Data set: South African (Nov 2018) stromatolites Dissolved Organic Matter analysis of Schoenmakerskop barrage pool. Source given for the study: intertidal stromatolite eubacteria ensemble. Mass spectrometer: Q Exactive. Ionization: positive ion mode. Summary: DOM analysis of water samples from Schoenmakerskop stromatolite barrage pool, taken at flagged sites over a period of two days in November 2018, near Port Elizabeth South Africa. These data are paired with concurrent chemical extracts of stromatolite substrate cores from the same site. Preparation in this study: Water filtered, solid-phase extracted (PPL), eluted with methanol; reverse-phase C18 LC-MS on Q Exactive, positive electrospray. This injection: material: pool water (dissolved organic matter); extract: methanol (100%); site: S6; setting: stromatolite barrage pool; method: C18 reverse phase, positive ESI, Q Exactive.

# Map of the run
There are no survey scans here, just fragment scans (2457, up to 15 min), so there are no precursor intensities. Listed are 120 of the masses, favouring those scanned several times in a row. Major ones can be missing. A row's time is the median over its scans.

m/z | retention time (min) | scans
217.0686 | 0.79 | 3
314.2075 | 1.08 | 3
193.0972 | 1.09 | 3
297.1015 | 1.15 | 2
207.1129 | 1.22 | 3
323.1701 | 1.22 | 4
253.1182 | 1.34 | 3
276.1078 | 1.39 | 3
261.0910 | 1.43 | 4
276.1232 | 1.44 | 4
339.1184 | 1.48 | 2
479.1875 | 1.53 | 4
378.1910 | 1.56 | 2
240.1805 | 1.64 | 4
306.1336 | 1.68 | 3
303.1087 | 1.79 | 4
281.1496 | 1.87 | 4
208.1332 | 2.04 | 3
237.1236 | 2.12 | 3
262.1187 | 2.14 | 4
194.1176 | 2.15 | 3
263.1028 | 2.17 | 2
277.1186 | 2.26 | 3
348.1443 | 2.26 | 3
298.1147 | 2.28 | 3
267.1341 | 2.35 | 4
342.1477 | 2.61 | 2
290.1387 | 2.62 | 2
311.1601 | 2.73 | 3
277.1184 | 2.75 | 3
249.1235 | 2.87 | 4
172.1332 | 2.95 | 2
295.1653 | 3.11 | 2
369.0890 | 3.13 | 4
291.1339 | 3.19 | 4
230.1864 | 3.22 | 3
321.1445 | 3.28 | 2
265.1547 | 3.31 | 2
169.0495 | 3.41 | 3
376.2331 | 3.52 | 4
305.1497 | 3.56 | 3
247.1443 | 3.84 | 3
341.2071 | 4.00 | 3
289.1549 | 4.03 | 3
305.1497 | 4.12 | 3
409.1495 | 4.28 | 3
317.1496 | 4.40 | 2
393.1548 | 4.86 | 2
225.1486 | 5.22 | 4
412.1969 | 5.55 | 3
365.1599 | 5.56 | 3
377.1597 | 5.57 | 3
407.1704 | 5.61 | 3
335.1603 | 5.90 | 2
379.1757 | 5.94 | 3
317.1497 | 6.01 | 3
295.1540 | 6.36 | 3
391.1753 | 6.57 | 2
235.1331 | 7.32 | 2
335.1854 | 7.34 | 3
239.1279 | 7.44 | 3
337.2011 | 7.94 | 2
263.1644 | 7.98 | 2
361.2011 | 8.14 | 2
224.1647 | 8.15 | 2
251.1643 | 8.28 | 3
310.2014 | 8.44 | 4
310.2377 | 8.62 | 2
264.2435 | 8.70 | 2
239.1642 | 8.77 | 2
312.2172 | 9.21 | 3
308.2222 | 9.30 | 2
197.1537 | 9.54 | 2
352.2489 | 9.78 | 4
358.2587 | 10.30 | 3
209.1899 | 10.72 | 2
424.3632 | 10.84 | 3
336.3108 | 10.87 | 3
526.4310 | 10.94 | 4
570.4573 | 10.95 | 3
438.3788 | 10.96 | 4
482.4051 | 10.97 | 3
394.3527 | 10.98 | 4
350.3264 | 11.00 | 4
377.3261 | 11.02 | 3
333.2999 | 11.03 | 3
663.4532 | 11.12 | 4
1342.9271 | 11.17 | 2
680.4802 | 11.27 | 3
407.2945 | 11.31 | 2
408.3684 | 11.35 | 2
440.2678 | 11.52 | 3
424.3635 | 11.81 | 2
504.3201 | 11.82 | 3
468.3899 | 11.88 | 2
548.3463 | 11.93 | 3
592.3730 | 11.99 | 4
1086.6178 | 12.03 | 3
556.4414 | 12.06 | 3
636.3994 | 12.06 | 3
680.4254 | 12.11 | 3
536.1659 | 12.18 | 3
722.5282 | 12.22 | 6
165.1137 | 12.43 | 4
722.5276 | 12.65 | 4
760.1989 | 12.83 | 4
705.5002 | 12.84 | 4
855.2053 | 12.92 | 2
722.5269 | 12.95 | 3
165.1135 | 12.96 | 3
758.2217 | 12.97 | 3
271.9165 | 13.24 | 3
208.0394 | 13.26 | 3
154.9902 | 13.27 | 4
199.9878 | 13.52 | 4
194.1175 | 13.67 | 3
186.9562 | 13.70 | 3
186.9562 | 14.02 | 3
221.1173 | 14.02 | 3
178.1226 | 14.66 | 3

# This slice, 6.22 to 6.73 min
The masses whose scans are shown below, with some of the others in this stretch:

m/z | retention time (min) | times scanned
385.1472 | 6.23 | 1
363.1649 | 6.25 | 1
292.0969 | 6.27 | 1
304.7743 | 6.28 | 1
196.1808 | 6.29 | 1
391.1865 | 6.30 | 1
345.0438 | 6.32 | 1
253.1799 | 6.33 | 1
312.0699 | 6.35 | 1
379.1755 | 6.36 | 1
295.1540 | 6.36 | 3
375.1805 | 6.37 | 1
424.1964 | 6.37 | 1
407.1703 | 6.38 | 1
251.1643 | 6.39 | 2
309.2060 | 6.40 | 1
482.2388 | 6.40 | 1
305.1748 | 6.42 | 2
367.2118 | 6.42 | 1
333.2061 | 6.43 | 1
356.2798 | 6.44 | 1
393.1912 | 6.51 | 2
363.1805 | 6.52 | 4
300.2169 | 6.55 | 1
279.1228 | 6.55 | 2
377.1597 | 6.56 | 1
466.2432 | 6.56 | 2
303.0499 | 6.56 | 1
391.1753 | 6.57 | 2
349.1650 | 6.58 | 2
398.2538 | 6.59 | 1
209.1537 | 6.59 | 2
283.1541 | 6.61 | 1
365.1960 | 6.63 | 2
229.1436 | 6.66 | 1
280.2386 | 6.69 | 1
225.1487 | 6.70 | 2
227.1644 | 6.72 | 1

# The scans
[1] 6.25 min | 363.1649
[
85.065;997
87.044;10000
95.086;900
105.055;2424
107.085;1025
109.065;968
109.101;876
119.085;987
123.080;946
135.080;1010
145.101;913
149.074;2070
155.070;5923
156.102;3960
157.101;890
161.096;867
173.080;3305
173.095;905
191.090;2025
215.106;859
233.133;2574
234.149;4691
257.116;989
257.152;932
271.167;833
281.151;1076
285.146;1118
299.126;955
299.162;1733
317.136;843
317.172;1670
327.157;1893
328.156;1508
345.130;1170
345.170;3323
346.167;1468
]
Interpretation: Ion C16H27O9+, likely [M+H]+ of C16H26O9; structure open.

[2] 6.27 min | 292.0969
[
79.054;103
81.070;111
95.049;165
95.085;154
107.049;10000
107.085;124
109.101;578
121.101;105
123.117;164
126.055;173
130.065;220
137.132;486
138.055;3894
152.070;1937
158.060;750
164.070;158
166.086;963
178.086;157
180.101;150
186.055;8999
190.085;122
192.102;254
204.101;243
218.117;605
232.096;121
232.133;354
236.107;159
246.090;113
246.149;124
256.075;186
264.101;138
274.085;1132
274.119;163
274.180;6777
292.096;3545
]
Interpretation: Ion C18H14NO3+, likely [M+H]+ of C18H13NO3; structure open.
Annotated peaks: 107.049 C7H7O+; 138.055 C7H8NO2+; 158.060 C10H8NO+; 186.055 C11H8NO2+; 274.085 C18H12NO2+ loss of H2O; 292.096 precursor

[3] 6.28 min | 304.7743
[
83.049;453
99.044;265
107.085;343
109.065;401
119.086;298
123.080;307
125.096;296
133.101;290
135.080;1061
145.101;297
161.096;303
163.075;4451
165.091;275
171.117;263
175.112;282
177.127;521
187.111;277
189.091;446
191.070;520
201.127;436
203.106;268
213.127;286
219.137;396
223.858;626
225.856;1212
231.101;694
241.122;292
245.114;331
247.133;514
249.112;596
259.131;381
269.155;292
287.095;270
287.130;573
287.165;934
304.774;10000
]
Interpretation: By mass alone: 99.044 C5H7O2+, 83.049 C5H7O+.

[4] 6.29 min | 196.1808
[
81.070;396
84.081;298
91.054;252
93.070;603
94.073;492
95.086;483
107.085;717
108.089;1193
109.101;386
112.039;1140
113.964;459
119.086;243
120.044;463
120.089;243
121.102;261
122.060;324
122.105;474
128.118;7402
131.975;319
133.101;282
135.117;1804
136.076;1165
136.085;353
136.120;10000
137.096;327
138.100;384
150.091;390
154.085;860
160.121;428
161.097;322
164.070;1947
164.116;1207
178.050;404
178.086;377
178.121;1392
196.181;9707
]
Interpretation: Mass differences fit C5H8 to 128.118. By mass alone: 135.117 C10H15+, 128.118 C6H14N3+, 107.085 C8H11+, 93.070 C7H9+.

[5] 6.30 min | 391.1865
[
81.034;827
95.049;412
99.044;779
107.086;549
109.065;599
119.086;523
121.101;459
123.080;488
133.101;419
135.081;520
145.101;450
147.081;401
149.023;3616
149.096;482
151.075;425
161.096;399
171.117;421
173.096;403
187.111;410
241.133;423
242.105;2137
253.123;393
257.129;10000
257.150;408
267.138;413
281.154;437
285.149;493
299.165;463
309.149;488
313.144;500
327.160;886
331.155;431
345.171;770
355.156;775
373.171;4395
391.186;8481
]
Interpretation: Ion formula probably C20H27N2O6+.
Annotated peaks: 81.034 C5H5O+; 95.049 C6H7O+; 99.044 C5H7O2+; 107.086 C8H11+; 109.065 C7H9O+; 119.086 C9H11+; 133.101 C10H13+; 145.101 C11H13+; 147.081 C10H11O+; 149.023 C8H5O3+; 149.096 C10H13O+; 151.075 C9H11O2+; 171.117 C13H15+; 173.096 C12H13O+; 187.111 C13H15O+; 241.133 C15H17N2O+; 242.105 C14H14N2O2+•; 257.129 C15H17N2O2+; 257.150 C12H21N2O4+; 267.138 C18H19O2+; 281.154 C19H21O2+; 285.149 C18H21O3+; 313.144 C19H21O4+ loss of CH6N2O2; 391.186 precursor

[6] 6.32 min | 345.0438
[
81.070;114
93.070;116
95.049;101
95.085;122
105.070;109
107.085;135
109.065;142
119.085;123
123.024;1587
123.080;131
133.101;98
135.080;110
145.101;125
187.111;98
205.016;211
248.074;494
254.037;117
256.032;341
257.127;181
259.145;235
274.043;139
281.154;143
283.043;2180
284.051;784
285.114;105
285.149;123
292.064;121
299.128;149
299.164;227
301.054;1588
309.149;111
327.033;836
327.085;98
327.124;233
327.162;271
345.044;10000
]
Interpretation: Ion C17H11ClFN2O3+, likely [M+H]+ of C17H10ClFN2O3; structure open.
Ranked candidates for C17H10ClFN2O3 [M+H]+: O=C(c1ccccc1F)c1cc(Cl)ccc1-n1cncc1C(=O)O (in silico) (0.06); O=C(c1ccccc1F)c1cc(Cl)ccc1-n1ccnc1C(=O)O (in silico) (0.05); not listed (0.89)
Annotated peaks: 95.049 C6H7O+; 123.024 C7H4FO+; 205.016 C10H6ClN2O+; 248.074 C16H9FN2+•; 254.037 C15H9ClNO+ loss of C2H2FNO2; 256.032 C15H8ClFN+ loss of C2H3NO3; 274.043 C15H10ClFNO+ loss of C2HNO2; 283.043 C16H9ClFN2+ loss of CH2O3; 284.051 C16H10ClFN2+•; 301.054 C16H11ClFN2O+ loss of CO2; 327.033 C17H9ClFN2O2+ loss of H2O; 345.044 precursor

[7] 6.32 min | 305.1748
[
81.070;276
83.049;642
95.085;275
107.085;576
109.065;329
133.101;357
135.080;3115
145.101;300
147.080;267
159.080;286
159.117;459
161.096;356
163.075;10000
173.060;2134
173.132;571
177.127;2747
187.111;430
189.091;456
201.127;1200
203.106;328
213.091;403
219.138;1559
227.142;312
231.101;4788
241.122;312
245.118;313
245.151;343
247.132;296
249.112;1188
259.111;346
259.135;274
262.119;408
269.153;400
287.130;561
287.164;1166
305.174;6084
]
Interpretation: Composition C18H25O4+; not identified further.
Annotated peaks: 83.049 C5H7O+; 107.085 C8H11+; 159.117 C12H15+; 163.075 C10H11O2+; 173.060 C11H9O2+; 173.132 C13H17+; 177.127 C12H17O+; 187.111 C13H15O+; 189.091 C12H13O2+; 201.127 C14H17O+; 219.138 C14H19O2+ loss of C4H6O2; 231.101 C14H15O3+ loss of C4H10O; 249.112 C14H17O4+ loss of C4H8; 287.164 C18H23O3+ loss of H2O; 305.174 precursor

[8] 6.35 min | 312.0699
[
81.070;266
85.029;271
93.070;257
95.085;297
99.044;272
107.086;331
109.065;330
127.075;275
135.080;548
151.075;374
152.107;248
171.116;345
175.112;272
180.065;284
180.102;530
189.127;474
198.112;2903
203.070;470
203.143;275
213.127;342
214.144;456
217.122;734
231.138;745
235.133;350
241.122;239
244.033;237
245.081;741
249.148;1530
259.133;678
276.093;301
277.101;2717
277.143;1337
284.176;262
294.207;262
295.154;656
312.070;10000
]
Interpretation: Ion formula probably C17H12ClFN3+.

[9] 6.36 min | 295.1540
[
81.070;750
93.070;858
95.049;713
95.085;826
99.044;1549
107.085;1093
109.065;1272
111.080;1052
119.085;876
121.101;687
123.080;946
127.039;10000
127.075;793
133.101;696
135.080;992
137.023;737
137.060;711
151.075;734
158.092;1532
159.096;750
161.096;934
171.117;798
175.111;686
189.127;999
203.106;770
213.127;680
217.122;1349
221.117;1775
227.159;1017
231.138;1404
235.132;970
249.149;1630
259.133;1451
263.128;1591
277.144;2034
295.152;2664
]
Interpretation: Composition C16H23O5+; not identified further.
Annotated peaks: 81.070 C6H9+; 93.070 C7H9+; 95.049 C6H7O+; 95.085 C7H11+; 99.044 C5H7O2+; 107.085 C8H11+; 109.065 C7H9O+; 111.080 C7H11O+; 119.085 C9H11+; 127.039 C6H7O3+; 127.075 C7H11O2+; 133.101 C10H13+; 137.023 C7H5O3+; 137.060 C8H9O2+; 151.075 C9H11O2+; 161.096 C11H13O+; 171.117 C13H15+; 175.111 C12H15O+; 189.127 C13H17O+; 203.106 C13H15O2+ loss of C3H8O3; 213.127 C15H17O+; 217.122 C14H17O2+ loss of C2H6O3; 221.117 C13H17O3+ loss of C3H6O2; 231.138 C15H19O2+ loss of CH2O2 + H2O; 235.132 C14H19O3+ loss of C2H4O2; 249.149 C15H21O3+ loss of CH2O2; 259.133 C16H19O3+ loss of 2 H2O; 263.128 C15H19O4+ loss of CH4O; 277.144 C16H21O4+ loss of H2O; 295.152 precursor

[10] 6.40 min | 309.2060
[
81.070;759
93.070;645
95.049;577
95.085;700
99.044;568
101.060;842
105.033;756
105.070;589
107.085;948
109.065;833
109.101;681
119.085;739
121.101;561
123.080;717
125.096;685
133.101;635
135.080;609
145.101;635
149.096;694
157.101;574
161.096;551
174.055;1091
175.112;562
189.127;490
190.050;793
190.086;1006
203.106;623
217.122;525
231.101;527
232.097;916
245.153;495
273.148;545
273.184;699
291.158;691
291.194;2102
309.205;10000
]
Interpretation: Composition C18H29O4+; not identified further.
Annotated peaks: 81.070 C6H9+; 93.070 C7H9+; 95.049 C6H7O+; 95.085 C7H11+; 99.044 C5H7O2+; 101.060 C5H9O2+; 105.033 C7H5O+; 105.070 C8H9+; 107.085 C8H11+; 109.065 C7H9O+; 109.101 C8H13+; 119.085 C9H11+; 125.096 C8H13O+; 133.101 C10H13+; 145.101 C11H13+; 149.096 C10H13O+; 157.101 C12H13+; 161.096 C11H13O+; 175.112 C12H15O+; 189.127 C13H17O+; 245.153 C16H21O2+; 309.205 precursor

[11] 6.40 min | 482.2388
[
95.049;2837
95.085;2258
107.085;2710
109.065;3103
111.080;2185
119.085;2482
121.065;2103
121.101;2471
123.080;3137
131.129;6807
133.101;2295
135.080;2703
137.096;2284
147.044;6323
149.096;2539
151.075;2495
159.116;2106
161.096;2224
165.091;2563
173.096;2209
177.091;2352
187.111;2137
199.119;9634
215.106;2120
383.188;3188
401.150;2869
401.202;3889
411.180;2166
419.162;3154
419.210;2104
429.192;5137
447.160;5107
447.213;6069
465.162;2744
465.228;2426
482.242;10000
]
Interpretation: By mass alone: 165.091 C10H13O2+, 159.116 C12H15+, 149.096 C10H13O+, 137.096 C9H13O+, 133.101 C10H13+, 131.129 C5H15N4+, 121.065 C8H9O+, 119.085 C9H11+, 111.080 C7H11O+, 109.065 C7H9O+, 107.085 C8H11+, 95.085 C7H11+, 95.049 C6H7O+.

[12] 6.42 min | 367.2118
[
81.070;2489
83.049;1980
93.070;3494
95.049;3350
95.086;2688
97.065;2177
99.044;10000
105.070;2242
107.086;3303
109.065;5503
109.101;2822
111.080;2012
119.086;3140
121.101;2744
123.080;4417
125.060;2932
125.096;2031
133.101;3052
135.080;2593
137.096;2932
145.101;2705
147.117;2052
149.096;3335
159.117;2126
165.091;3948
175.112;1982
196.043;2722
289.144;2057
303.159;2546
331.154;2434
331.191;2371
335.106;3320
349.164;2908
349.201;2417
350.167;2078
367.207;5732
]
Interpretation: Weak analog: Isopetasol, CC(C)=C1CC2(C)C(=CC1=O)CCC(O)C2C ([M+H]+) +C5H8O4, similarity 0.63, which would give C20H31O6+. Formula candidates: C20H31O6+, score 0.90. If C20H31O6+: assigned ions: 349.201 C20H29O5+, 331.191 C20H27O4+, 303.159 C18H23O4+, 289.144 C17H21O4+, 175.112 C12H15O+, 165.091 C10H13O2+, 159.117 C12H15+, 149.096 C10H13O+, 147.117 C11H15+, 145.101 C11H13+, 137.096 C9H13O+, 133.101 C10H13+, 125.096 C8H13O+, 125.060 C7H9O2+, 119.086 C9H11+, 111.080 C7H11O+, 109.101 C8H13+, 109.065 C7H9O+, 107.086 C8H11+, 105.070 C8H9+, 99.044 C5H7O2+, 97.065 C6H9O+, 95.086 C7H11+, 95.049 C6H7O+, 93.070 C7H9+, 83.049 C5H7O+, 81.070 C6H9+. Mass differences fit H2O to 349.201, 2 H2O to 331.191.

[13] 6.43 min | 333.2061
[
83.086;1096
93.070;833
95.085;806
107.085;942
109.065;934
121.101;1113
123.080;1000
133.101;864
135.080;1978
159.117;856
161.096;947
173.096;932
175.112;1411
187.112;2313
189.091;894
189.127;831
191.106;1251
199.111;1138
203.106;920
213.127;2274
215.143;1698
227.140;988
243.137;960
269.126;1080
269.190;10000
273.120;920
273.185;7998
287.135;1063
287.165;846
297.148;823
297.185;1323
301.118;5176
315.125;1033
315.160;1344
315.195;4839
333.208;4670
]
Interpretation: Ion C20H29O4+, likely [M+H]+ of C20H28O4; structure open.
Annotated peaks: 83.086 C6H11+; 93.070 C7H9+; 95.085 C7H11+; 107.085 C8H11+; 109.065 C7H9O+; 133.101 C10H13+; 159.117 C12H15+; 161.096 C11H13O+; 173.096 C12H13O+; 175.112 C12H15O+; 187.112 C13H15O+; 189.091 C12H13O2+; 189.127 C13H17O+; 191.106 C12H15O2+; 199.111 C14H15O+; 203.106 C13H15O2+; 213.127 C15H17O+; 215.143 C15H19O+; 243.137 C16H19O2+ loss of C4H10O2; 269.190 C19H25O+ loss of CH2O2 + H2O; 273.185 C18H25O2+ loss of C2H4O2; 297.185 C20H25O2+ loss of 2 H2O; 315.195 C20H27O3+ loss of H2O; 333.208 precursor

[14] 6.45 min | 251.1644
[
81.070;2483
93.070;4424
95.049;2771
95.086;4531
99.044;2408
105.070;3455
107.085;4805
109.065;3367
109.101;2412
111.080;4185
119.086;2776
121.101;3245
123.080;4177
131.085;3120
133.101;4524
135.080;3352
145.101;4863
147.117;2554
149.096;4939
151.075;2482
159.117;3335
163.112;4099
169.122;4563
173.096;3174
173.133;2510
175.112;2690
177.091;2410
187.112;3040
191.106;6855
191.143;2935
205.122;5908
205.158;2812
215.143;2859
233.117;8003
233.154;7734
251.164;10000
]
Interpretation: Ion C15H23O3+, likely [M+H]+ of C15H22O3; structure open.
Annotated peaks: 81.070 C6H9+; 93.070 C7H9+; 95.049 C6H7O+; 95.086 C7H11+; 99.044 C5H7O2+; 105.070 C8H9+; 107.085 C8H11+; 109.065 C7H9O+; 109.101 C8H13+; 111.080 C7H11O+; 119.086 C9H11+; 131.085 C10H11+; 133.101 C10H13+; 145.101 C11H13+; 147.117 C11H15+; 149.096 C10H13O+; 151.075 C9H11O2+; 159.117 C12H15+ loss of C3H8O3; 163.112 C11H15O+ loss of C4H8O2; 169.122 C10H17O2+ loss of C5H6O; 173.096 C12H13O+; 173.133 C13H17+ loss of C2H6O3; 175.112 C12H15O+ loss of C3H8O2; 177.091 C11H13O2+ loss of C4H10O; 187.112 C13H15O+; 191.106 C12H15O2+ loss of C3H8O; 191.143 C13H19O+ loss of C2H4O2; 205.122 C13H17O2+ loss of C2H6O; 205.158 C14H21O+ loss of CH2O2; 215.143 C15H19O+ loss of 2 H2O; 233.154 C15H21O2+ loss of H2O; 251.164 precursor

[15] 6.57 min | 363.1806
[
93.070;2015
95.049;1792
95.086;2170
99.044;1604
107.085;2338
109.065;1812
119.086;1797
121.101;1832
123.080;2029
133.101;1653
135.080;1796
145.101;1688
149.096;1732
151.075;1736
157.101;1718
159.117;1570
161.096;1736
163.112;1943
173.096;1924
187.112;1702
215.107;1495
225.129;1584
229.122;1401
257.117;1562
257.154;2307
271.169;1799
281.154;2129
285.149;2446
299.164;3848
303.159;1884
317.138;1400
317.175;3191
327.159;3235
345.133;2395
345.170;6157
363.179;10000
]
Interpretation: Ion C20H27O6+, likely [M+H]+ of C20H26O6; structure open.
Annotated peaks: 93.070 C7H9+; 95.049 C6H7O+; 95.086 C7H11+; 99.044 C5H7O2+; 107.085 C8H11+; 109.065 C7H9O+; 119.086 C9H11+; 133.101 C10H13+; 145.101 C11H13+; 149.096 C10H13O+; 151.075 C9H11O2+; 157.101 C12H13+; 159.117 C12H15+; 161.096 C11H13O+; 163.112 C11H15O+; 173.096 C12H13O+; 187.112 C13H15O+; 215.107 C14H15O2+; 229.122 C15H17O2+; 257.117 C16H17O3+; 257.154 C17H21O2+; 271.169 C18H23O2+ loss of C2H4O4; 281.154 C19H21O2+; 285.149 C18H21O3+ loss of C2H6O3; 299.164 C19H23O3+ loss of CH2O2 + H2O; 303.159 C18H23O4+ loss of C2H4O2; 317.138 C18H21O5+ loss of C2H6O; 317.175 C19H25O4+ loss of CH2O2; 327.159 C20H23O4+ loss of 2 H2O; 345.170 C20H25O5+ loss of H2O; 363.179 precursor

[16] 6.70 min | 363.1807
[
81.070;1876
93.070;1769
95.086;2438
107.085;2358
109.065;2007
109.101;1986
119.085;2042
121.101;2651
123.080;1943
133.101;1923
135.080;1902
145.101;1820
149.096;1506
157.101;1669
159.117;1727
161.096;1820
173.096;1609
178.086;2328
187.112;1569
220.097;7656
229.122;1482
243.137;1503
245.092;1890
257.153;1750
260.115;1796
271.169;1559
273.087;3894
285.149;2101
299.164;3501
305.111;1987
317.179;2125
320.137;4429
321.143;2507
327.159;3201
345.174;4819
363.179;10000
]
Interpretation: Ion C20H27O6+, likely [M+H]+ of C20H26O6; structure open.
Ranked candidates for C20H26O6 [M+H]+: Nodosin, C=C1C(=O)C23CC1CC(O)C2C12COC(O)C1C(C)(C)CCC2OC3=O (0.16); not listed (0.84)
Annotated peaks: 81.070 C6H9+; 93.070 C7H9+; 95.086 C7H11+; 107.085 C8H11+; 109.065 C7H9O+; 109.101 C8H13+; 119.085 C9H11+; 133.101 C10H13+; 145.101 C11H13+; 149.096 C10H13O+; 157.101 C12H13+; 159.117 C12H15+; 161.096 C11H13O+; 173.096 C12H13O+; 187.112 C13H15O+; 229.122 C15H17O2+; 243.137 C16H19O2+; 257.153 C17H21O2+; 271.169 C18H23O2+ loss of C2H4O4; 285.149 C18H21O3+ loss of C2H6O3; 299.164 C19H23O3+ loss of CH2O2 + H2O; 327.159 C20H23O4+ loss of 2 H2O; 363.179 precursor

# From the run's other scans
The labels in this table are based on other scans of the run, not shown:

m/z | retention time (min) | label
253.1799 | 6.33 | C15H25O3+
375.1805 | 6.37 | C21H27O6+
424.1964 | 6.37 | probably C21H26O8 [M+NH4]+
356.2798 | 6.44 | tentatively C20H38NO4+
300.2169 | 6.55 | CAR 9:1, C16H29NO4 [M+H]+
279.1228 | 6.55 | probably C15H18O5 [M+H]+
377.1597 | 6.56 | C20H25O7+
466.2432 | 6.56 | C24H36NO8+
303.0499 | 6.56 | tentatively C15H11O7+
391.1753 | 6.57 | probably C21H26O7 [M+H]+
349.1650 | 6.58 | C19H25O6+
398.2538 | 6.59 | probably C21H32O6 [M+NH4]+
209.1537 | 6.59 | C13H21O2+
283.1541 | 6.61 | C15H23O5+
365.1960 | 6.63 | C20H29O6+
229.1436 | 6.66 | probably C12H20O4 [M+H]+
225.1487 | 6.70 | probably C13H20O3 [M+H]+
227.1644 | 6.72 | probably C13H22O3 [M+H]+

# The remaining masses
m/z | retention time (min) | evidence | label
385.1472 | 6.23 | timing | probably [M+Na]+ of the molecule that gives 363.1649 (C16H26O9)
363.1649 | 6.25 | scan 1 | probably C16H26O9 [M+H]+
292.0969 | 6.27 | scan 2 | probably C18H13NO3 [M+H]+
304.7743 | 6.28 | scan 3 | unlabelled
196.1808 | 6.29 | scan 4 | unlabelled
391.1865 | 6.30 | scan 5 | tentatively C20H27N2O6+
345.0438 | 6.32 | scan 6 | probably C17H10ClFN2O3 [M+H]+
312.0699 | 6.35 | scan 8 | tentatively C17H12ClFN3+
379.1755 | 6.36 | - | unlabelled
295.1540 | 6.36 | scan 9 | C16H23O5+
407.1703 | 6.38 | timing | probably [M+H]+ of the molecule that gives 424.1964 (C21H26O8)
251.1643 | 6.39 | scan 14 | probably C15H22O3 [M+H]+
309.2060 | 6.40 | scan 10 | C18H29O4+
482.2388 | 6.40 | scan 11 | unlabelled
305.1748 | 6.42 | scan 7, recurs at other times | C18H25O4+ (perhaps background, or a peak's tail)
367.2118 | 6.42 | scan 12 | unlabelled
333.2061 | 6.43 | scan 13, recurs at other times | probably C20H28O4 [M+H]+ (perhaps background, or a peak's tail)
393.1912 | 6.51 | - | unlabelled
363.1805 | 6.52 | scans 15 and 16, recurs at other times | probably C20H26O6 [M+H]+ (perhaps background, or a peak's tail)
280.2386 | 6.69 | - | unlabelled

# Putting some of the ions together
- At 6.25 min, 2 masses probably come from one molecule, C16H26O9: 363.1649 [M+H]+ and 385.1472 [M+Na]+.
- At 6.37 min, 2 masses probably come from one molecule, C21H26O8: 424.1964 [M+NH4]+ and 407.1703 [M+H]+.